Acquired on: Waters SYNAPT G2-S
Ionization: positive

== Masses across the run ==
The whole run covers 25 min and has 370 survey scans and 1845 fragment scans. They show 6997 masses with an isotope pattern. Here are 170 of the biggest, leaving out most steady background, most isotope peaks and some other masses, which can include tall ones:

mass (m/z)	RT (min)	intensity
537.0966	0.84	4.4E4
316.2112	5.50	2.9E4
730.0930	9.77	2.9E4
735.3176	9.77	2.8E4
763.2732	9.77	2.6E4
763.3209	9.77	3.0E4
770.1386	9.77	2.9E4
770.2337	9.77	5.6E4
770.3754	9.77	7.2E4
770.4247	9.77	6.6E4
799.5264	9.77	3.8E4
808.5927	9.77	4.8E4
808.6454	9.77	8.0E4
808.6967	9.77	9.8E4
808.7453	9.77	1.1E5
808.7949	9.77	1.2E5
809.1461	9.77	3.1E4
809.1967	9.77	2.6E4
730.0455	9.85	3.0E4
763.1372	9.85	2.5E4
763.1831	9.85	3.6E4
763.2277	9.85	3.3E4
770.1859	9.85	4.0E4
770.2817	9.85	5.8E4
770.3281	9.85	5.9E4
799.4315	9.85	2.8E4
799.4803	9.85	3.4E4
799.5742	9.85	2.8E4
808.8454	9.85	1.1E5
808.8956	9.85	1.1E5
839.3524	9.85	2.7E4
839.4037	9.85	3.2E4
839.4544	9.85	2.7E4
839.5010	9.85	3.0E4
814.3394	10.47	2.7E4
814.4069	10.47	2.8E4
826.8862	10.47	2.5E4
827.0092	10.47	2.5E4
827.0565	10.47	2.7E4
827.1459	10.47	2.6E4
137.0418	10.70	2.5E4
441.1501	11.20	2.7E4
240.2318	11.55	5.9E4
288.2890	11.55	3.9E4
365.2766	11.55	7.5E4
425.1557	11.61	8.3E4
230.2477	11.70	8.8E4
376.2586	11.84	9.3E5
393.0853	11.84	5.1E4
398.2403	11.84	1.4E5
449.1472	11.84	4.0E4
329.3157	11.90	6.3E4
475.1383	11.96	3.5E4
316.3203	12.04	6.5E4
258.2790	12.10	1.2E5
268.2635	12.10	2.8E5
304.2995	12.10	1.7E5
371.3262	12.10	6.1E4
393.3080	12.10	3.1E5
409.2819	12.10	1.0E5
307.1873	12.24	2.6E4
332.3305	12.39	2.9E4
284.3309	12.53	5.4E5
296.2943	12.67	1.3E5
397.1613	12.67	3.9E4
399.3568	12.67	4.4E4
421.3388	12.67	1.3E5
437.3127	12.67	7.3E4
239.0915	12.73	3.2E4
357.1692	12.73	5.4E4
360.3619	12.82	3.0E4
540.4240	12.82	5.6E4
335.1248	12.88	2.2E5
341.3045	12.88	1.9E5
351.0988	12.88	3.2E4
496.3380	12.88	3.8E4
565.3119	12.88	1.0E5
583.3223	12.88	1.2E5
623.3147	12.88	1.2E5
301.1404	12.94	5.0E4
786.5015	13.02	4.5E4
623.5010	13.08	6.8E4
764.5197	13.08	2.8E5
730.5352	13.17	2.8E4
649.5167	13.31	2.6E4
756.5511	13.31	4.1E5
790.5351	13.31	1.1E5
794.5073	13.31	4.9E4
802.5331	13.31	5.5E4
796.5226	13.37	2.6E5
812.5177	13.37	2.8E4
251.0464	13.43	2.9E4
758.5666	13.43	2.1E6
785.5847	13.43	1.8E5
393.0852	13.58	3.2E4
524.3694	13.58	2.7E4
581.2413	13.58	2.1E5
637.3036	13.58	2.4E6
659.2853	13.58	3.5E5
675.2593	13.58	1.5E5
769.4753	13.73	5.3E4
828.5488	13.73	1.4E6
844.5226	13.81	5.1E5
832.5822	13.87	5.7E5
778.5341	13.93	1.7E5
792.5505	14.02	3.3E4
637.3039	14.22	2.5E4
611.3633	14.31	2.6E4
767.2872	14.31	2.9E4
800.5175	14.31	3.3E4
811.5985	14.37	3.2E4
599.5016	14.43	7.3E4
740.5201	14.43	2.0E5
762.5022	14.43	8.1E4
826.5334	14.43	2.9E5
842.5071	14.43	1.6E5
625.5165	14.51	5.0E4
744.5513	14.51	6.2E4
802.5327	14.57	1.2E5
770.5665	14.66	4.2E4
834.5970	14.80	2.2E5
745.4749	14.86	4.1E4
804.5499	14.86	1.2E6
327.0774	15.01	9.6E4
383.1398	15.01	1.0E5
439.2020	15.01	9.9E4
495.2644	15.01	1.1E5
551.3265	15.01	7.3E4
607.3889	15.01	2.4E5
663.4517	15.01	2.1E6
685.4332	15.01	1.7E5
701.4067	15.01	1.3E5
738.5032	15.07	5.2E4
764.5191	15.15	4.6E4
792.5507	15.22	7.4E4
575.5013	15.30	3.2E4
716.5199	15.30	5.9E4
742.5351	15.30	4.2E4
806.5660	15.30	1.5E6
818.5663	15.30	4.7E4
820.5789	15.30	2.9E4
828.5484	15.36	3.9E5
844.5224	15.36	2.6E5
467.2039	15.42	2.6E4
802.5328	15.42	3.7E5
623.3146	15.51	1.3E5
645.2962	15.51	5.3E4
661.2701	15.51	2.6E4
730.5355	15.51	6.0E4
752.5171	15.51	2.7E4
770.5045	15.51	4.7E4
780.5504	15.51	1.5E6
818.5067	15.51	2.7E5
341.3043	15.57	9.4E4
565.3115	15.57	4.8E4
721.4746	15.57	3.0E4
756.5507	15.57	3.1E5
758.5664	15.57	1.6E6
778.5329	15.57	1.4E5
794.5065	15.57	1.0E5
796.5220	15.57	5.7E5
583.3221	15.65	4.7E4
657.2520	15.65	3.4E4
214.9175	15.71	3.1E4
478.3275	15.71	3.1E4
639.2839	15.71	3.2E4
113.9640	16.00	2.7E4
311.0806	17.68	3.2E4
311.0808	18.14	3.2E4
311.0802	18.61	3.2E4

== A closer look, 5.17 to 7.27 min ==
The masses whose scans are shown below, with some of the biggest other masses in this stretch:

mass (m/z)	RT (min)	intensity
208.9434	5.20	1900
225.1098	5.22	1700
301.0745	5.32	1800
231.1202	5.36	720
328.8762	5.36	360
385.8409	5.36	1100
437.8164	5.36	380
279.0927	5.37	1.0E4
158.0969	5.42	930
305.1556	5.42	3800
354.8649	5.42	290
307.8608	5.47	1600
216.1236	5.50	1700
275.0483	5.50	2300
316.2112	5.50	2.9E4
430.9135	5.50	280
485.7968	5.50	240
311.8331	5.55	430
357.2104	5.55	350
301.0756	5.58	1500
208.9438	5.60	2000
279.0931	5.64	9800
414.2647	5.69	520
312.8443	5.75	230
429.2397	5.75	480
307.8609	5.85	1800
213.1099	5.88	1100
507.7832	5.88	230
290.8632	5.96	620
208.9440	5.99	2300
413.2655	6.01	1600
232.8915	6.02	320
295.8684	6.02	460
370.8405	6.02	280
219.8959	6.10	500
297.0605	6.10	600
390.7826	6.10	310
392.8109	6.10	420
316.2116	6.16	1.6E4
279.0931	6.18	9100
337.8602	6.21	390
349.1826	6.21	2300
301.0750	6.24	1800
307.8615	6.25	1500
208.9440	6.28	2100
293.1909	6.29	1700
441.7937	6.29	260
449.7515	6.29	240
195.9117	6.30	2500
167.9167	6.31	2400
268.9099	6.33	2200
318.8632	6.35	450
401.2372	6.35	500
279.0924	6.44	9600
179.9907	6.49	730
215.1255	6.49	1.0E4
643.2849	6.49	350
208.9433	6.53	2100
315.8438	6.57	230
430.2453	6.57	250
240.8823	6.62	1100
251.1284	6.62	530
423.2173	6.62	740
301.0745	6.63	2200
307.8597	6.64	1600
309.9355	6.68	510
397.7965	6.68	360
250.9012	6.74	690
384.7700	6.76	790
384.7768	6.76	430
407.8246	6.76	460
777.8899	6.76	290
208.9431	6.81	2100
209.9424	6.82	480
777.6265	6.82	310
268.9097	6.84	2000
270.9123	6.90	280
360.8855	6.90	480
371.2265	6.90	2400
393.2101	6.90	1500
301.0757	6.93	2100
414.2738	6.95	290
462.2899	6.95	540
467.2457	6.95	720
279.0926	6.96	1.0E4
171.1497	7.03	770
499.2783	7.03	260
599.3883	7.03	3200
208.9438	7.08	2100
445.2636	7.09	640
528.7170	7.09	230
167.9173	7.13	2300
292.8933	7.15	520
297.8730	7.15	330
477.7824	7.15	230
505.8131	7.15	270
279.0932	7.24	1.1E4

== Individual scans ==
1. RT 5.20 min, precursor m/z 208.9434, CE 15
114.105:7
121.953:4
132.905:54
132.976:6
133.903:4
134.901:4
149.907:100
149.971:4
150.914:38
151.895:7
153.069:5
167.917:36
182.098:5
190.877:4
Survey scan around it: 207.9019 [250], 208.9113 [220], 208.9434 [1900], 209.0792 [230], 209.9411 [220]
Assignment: Likely inorganic or metal-containing ion. (p = 0.80)

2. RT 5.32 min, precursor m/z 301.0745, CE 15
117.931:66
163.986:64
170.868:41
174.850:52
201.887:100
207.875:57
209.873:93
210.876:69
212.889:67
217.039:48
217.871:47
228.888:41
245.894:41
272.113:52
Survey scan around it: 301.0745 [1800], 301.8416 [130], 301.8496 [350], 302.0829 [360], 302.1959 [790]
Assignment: Tentative composition C18H15NaOP+. This ion alone may not settle the call. Much of the strong signal is not assigned to this ion.

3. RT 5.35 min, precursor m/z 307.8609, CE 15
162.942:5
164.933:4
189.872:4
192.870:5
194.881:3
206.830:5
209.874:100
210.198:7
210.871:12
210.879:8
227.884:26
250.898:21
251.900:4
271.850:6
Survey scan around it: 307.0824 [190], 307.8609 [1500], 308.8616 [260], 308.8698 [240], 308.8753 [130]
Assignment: Likely inorganic or metal-containing ion. (p = 0.80)

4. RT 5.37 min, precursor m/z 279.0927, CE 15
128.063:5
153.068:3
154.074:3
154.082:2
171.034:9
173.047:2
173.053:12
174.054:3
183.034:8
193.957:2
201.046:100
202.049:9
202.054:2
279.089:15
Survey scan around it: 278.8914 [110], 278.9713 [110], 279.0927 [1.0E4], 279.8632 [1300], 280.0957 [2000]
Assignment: [M+H]+ of C18H15OP; best candidate, uncertain: Triphenylphosphine oxide, O=P(c1ccccc1)(c1ccccc1)c1ccccc1. (p = 0.54). Likely class: Benzene and substituted derivatives. A better scan would help confirm this.
Assigned peaks: 201.046 = C12H10OP+ (C6H6 lost)
Possible structures for C18H15OP [M+H]+ (probability): Triphenylphosphine oxide, O=P(c1ccccc1)(c1ccccc1)c1ccccc1 54% | none of these 46%

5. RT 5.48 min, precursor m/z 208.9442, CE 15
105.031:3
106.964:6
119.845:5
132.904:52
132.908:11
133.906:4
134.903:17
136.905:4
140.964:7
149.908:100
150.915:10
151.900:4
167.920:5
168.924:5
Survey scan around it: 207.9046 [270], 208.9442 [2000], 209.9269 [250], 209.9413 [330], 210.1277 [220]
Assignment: Likely inorganic or metal-containing ion. (p = 0.80)

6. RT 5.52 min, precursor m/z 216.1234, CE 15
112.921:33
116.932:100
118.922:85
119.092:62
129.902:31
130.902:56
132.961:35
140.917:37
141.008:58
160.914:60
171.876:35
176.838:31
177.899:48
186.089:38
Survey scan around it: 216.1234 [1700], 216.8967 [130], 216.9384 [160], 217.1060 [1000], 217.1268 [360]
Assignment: Tentative composition C10H18NO4+. Possibly formed in the source. Much of the strong signal is not assigned to this ion.

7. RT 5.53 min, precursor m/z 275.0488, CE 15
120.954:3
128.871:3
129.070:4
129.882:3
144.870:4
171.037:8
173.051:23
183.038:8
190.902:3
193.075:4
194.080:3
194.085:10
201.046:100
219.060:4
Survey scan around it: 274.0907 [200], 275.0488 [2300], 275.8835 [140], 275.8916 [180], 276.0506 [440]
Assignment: Tentative composition C13H11N2O3S+. A better scan would help confirm this.

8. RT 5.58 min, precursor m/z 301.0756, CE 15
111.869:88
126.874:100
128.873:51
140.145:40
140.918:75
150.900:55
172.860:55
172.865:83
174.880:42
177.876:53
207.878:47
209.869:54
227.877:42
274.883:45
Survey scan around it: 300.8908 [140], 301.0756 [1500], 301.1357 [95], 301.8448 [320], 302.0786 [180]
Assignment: Tentative composition C18H15NaOP+. This ion alone may not settle the call. Much of the strong signal is not assigned to this ion.

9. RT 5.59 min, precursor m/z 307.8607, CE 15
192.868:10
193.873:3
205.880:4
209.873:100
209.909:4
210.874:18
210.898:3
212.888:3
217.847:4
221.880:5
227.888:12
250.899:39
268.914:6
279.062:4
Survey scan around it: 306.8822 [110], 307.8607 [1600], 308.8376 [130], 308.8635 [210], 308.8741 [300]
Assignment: Likely inorganic or metal-containing ion. (p = 0.80)

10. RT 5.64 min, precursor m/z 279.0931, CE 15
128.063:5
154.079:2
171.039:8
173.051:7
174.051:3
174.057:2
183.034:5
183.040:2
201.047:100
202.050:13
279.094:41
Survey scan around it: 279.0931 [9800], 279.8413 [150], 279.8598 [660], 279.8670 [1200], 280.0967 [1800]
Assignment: [M+H]+ of C18H15OP; best candidate, uncertain: Triphenylphosphine oxide, O=P(c1ccccc1)(c1ccccc1)c1ccccc1. A better scan would help confirm this. (p = 0.58).
Assigned peaks: 279.094 = precursor | 201.047 = C12H10OP+ (C6H6 lost)
Possible structures for C18H15OP [M+H]+ (probability): Triphenylphosphine oxide, O=P(c1ccccc1)(c1ccccc1)c1ccccc1 58% | 2-diphenylphosphanylphenol, Oc1ccccc1P(c1ccccc1)c1ccccc1 3% | none of these 39%

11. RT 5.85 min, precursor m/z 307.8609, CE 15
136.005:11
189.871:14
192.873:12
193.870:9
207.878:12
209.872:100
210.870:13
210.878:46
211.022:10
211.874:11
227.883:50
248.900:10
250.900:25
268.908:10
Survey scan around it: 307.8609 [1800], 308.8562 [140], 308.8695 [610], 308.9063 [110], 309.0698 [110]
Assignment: Likely inorganic or metal-containing ion. A better scan would help confirm this. (p = 0.78)

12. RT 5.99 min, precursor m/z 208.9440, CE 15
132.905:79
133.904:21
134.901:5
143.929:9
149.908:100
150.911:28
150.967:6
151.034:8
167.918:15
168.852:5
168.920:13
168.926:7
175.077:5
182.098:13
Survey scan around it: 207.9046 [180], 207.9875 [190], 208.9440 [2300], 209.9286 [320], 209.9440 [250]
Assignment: Likely inorganic or metal-containing ion. (p = 0.80)

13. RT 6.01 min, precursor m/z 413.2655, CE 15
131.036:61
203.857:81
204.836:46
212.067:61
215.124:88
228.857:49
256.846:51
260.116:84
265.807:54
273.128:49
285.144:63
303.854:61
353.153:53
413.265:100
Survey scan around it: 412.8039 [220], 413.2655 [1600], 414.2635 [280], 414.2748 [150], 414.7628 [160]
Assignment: Tentative composition C24H38NaO4+. This ion alone may not settle the call. Much of the strong signal is not assigned to this ion. The spectrum may be mixed.

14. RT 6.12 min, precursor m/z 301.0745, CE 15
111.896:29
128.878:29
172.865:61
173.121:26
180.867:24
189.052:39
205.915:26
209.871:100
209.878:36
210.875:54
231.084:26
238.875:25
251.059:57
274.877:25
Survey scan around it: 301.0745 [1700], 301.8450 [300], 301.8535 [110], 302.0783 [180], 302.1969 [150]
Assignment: Tentative composition C18H15NaOP+. This ion alone may not settle the call. Much of the strong signal is not assigned to this ion.

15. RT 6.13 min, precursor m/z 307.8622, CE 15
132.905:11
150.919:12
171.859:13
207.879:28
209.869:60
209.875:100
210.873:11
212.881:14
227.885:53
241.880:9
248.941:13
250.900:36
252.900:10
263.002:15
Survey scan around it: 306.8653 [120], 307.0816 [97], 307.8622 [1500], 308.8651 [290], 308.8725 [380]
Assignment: Likely inorganic or metal-containing ion. A better scan would help confirm this. (p = 0.78)

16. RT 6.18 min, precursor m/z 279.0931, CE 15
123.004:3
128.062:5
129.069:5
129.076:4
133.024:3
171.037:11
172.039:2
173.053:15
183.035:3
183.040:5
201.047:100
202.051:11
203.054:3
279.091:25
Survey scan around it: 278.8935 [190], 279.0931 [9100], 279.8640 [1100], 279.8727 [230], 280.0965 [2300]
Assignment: [M+H]+ of C18H15OP; best candidate, uncertain: Triphenylphosphine oxide, O=P(c1ccccc1)(c1ccccc1)c1ccccc1. (p = 0.70). Likely class: Benzene and substituted derivatives. A better scan would help confirm this.
Assigned peaks: 279.091 = precursor | 201.047 = C12H10OP+ (C6H6 lost)
Possible structures for C18H15OP [M+H]+ (probability): Triphenylphosphine oxide, O=P(c1ccccc1)(c1ccccc1)c1ccccc1 70% | none of these 30%

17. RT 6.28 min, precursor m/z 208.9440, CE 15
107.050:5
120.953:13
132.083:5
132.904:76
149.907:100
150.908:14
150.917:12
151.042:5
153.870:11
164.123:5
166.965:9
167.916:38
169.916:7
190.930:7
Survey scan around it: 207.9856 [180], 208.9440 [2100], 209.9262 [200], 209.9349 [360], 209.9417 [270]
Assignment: Likely inorganic or metal-containing ion. (p = 0.80)

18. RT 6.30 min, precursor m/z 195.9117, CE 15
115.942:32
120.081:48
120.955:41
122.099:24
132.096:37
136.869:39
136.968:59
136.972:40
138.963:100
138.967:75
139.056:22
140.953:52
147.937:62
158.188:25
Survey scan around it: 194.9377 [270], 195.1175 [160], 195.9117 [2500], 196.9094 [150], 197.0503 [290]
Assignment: No annotation.

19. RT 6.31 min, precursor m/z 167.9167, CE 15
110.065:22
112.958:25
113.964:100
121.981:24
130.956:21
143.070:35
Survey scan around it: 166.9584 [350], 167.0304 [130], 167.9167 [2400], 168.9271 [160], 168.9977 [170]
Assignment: Likely inorganic or metal-containing ion. A better scan would help confirm this. (p = 0.78)

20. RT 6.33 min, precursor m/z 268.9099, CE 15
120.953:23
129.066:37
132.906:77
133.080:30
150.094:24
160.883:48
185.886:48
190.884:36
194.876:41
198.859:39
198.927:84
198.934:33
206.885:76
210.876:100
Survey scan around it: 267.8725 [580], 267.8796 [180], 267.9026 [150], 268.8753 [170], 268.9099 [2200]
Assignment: Unassigned.

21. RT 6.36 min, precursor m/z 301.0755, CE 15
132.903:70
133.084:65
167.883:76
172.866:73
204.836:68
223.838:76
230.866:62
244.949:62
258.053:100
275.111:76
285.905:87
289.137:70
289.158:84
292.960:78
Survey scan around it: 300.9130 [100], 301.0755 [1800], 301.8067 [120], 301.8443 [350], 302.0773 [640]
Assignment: Ion formula C18H15NaOP+; adduct and structure open. This ion alone may not settle the call. Much of the strong signal is not assigned to this ion.

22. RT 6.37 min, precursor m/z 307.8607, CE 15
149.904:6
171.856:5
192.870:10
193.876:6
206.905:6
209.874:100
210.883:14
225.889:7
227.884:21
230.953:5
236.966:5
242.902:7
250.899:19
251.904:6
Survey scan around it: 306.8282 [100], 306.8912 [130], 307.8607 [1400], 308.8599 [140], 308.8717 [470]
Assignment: Likely inorganic or metal-containing ion. (p = 0.80)

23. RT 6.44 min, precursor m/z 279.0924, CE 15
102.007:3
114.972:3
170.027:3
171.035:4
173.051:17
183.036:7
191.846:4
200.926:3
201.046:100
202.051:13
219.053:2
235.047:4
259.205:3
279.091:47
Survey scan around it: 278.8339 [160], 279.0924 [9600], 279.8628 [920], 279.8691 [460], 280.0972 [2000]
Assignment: [M+H]+ of C18H15OP; best candidate, uncertain: Triphenylphosphine oxide, O=P(c1ccccc1)(c1ccccc1)c1ccccc1. (p = 0.54). Likely class: Benzene and substituted derivatives. A better scan would help confirm this.
Assigned peaks: 279.091 = precursor | 201.046 = C12H10OP+ (C6H6 lost)
Possible structures for C18H15OP [M+H]+ (probability): Triphenylphosphine oxide, O=P(c1ccccc1)(c1ccccc1)c1ccccc1 54% | none of these 46%

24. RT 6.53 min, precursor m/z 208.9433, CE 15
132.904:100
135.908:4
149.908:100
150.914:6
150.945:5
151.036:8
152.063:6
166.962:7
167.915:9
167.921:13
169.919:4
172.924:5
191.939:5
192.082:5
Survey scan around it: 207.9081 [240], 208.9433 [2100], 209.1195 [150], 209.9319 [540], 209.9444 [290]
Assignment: Likely inorganic or metal-containing ion. (p = 0.80)

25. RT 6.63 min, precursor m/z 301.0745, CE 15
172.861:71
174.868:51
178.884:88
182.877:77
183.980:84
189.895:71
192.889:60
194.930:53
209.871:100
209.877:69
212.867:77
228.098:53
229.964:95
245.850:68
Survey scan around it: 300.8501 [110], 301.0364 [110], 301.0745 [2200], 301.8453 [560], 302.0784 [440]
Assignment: Ion formula C18H15NaOP+; adduct and structure open. This ion alone may not settle the call. Much of the strong signal is not assigned to this ion.

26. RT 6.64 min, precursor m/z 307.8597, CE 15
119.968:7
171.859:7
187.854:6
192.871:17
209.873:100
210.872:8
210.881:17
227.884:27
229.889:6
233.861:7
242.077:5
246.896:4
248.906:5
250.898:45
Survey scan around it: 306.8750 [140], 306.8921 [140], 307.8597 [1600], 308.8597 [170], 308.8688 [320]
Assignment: Likely inorganic or metal-containing ion. (p = 0.80)

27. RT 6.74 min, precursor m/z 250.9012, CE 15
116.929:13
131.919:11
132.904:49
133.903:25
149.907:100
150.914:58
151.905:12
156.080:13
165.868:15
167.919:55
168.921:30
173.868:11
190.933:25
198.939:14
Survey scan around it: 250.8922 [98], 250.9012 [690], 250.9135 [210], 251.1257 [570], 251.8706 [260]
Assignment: Likely inorganic or metal-containing ion. (p = 0.80) The spectrum may be mixed.

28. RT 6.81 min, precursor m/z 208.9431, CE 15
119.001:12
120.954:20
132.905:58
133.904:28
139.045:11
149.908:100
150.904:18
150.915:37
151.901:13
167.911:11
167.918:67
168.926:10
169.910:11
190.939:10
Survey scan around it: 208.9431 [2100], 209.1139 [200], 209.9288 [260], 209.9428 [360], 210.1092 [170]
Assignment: Likely inorganic or metal-containing ion. (p = 0.80)

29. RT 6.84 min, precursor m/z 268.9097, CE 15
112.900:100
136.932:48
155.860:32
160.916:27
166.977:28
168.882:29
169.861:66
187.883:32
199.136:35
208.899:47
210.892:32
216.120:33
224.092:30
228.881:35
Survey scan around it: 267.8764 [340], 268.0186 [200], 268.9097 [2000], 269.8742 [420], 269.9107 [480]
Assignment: Not annotated.

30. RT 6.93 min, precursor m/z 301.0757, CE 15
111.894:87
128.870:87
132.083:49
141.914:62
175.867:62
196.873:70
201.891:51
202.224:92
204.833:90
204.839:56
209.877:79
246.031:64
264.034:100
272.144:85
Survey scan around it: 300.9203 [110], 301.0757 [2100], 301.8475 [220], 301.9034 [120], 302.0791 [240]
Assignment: Tentative composition C18H15NaOP+. This ion alone may not settle the call. Much of the strong signal is not assigned to this ion.

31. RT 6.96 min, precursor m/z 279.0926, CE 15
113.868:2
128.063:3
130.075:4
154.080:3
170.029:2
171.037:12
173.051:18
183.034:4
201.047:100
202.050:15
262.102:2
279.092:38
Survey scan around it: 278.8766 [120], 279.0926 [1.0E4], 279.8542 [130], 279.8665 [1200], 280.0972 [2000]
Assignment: [M+H]+ of C18H15OP; best candidate, uncertain: Triphenylphosphine oxide, O=P(c1ccccc1)(c1ccccc1)c1ccccc1. (p = 0.54). Likely class: Benzene and substituted derivatives. A better scan would help confirm this.
Assigned peaks: 279.092 = precursor | 201.047 = C12H10OP+ (C6H6 lost)
Possible structures for C18H15OP [M+H]+ (probability): Triphenylphosphine oxide, O=P(c1ccccc1)(c1ccccc1)c1ccccc1 54% | none of these 46%

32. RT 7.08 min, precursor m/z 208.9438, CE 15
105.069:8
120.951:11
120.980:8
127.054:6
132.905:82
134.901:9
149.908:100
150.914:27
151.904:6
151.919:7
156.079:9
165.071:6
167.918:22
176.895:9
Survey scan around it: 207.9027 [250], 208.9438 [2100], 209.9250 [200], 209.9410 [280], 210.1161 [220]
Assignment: Likely inorganic or metal-containing ion. (p = 0.80)

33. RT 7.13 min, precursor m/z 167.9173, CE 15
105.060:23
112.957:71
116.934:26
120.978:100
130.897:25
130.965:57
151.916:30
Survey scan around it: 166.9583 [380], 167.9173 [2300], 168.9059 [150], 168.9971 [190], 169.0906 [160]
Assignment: Likely inorganic or metal-containing ion. A better scan would help confirm this. (p = 0.78)

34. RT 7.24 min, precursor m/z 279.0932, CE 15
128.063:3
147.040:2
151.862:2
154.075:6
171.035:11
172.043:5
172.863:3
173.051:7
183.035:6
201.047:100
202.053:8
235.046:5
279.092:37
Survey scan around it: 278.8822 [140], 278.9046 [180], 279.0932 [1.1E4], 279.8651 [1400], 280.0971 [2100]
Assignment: Best structure, with high confidence: Triphenylphosphine oxide, O=P(c1ccccc1)(c1ccccc1)c1ccccc1 (C18H15OP, [M+H]+). (p = 0.91). Likely class: Benzene and substituted derivatives. A better scan would help confirm this.
Assigned peaks: 279.092 = precursor | 201.047 = C12H10OP+ from *P(=O)(c1ccccc1)c1ccccc1
Possible structures for C18H15OP [M+H]+ (probability): Triphenylphosphine oxide, O=P(c1ccccc1)(c1ccccc1)c1ccccc1 91% | none of these 9%

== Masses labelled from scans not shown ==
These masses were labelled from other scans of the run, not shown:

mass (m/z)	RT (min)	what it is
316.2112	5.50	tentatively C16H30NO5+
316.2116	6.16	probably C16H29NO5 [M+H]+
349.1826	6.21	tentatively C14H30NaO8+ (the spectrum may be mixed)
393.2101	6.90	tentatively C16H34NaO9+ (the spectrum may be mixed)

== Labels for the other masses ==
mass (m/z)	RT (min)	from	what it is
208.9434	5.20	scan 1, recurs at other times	probably an inorganic or metal-containing ion (perhaps background, or a peak's tail)
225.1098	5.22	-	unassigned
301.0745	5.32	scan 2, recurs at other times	tentatively C18H15NaOP+ (the spectrum may be mixed) (perhaps background, or a peak's tail)
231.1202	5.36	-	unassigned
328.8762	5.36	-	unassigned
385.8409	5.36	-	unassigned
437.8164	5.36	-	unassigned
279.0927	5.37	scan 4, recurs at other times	tentatively Triphenylphosphine oxide, C18H15OP [M+H]+, usually a lab contaminant (perhaps background, or a peak's tail)
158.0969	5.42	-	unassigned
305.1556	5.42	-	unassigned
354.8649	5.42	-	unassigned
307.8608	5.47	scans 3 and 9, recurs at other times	probably an inorganic or metal-containing ion (perhaps background, or a peak's tail)
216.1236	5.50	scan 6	tentatively C10H18NO4+ (the spectrum may be mixed)
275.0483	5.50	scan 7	tentatively C13H11N2O3S+
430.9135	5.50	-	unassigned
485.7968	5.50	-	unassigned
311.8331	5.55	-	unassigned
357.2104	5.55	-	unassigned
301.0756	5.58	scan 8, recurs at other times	tentatively C18H15NaOP+ (the spectrum may be mixed) (perhaps background, or a peak's tail)
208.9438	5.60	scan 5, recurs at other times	probably an inorganic or metal-containing ion (perhaps background, or a peak's tail)
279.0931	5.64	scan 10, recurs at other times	tentatively Triphenylphosphine oxide, C18H15OP [M+H]+, usually a lab contaminant (perhaps background, or a peak's tail)
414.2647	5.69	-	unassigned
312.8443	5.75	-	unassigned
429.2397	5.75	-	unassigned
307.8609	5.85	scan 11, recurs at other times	probably an inorganic or metal-containing ion (perhaps background, or a peak's tail)
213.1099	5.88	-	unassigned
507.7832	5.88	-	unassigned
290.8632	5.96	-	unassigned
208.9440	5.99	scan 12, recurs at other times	probably an inorganic or metal-containing ion (perhaps background, or a peak's tail)
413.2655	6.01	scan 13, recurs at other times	tentatively C24H38NaO4+ (the spectrum may be mixed) (perhaps background, or a peak's tail)
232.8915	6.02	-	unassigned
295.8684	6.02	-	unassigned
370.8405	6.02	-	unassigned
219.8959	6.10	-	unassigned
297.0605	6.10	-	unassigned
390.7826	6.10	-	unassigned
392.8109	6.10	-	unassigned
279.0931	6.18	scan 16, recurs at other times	tentatively Triphenylphosphine oxide, C18H15OP [M+H]+, usually a lab contaminant (perhaps background, or a peak's tail)
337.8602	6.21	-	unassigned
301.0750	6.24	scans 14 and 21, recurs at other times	tentatively C18H15NaOP+ (the spectrum may be mixed) (perhaps background, or a peak's tail)
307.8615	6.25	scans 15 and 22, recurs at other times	probably an inorganic or metal-containing ion (perhaps background, or a peak's tail)
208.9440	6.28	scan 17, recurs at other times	probably an inorganic or metal-containing ion (perhaps background, or a peak's tail)
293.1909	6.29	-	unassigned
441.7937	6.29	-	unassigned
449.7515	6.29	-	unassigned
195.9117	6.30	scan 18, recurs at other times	unassigned (perhaps background, or a peak's tail)
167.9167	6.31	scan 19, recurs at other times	probably an inorganic or metal-containing ion (perhaps background, or a peak's tail)
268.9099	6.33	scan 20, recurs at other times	unassigned (perhaps background, or a peak's tail)
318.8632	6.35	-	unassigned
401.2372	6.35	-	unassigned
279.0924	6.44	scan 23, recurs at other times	tentatively Triphenylphosphine oxide, C18H15OP [M+H]+, usually a lab contaminant (perhaps background, or a peak's tail)
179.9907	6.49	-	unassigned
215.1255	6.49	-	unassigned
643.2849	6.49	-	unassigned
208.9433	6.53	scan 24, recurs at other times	probably an inorganic or metal-containing ion (perhaps background, or a peak's tail)
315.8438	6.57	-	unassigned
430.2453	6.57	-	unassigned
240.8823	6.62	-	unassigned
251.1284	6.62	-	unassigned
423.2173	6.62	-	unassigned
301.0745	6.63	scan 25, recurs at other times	probably C18H15NaOP+ (the spectrum may be mixed) (perhaps background, or a peak's tail)
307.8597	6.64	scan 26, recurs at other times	probably an inorganic or metal-containing ion (perhaps background, or a peak's tail)
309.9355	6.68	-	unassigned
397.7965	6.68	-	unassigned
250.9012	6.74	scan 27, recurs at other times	probably an inorganic or metal-containing ion (perhaps background, or a peak's tail)
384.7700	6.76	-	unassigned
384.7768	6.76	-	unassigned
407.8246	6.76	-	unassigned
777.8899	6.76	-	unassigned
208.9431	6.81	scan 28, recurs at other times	probably an inorganic or metal-containing ion (perhaps background, or a peak's tail)
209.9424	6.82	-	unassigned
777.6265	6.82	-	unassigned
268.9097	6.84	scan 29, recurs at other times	unassigned (perhaps background, or a peak's tail)
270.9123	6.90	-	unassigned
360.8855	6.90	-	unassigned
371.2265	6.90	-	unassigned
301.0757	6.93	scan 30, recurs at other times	tentatively C18H15NaOP+ (the spectrum may be mixed) (perhaps background, or a peak's tail)
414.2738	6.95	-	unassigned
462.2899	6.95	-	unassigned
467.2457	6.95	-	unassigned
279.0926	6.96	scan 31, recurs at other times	tentatively Triphenylphosphine oxide, C18H15OP [M+H]+, usually a lab contaminant (perhaps background, or a peak's tail)
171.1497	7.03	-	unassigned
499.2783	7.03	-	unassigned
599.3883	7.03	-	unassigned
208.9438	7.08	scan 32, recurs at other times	probably an inorganic or metal-containing ion (perhaps background, or a peak's tail)
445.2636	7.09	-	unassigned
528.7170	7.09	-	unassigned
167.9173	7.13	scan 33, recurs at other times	probably an inorganic or metal-containing ion (perhaps background, or a peak's tail)
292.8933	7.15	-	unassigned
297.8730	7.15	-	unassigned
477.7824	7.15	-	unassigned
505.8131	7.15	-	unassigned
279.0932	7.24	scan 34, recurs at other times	likely Triphenylphosphine oxide, C18H15OP [M+H]+, usually a lab contaminant (perhaps background, or a peak's tail)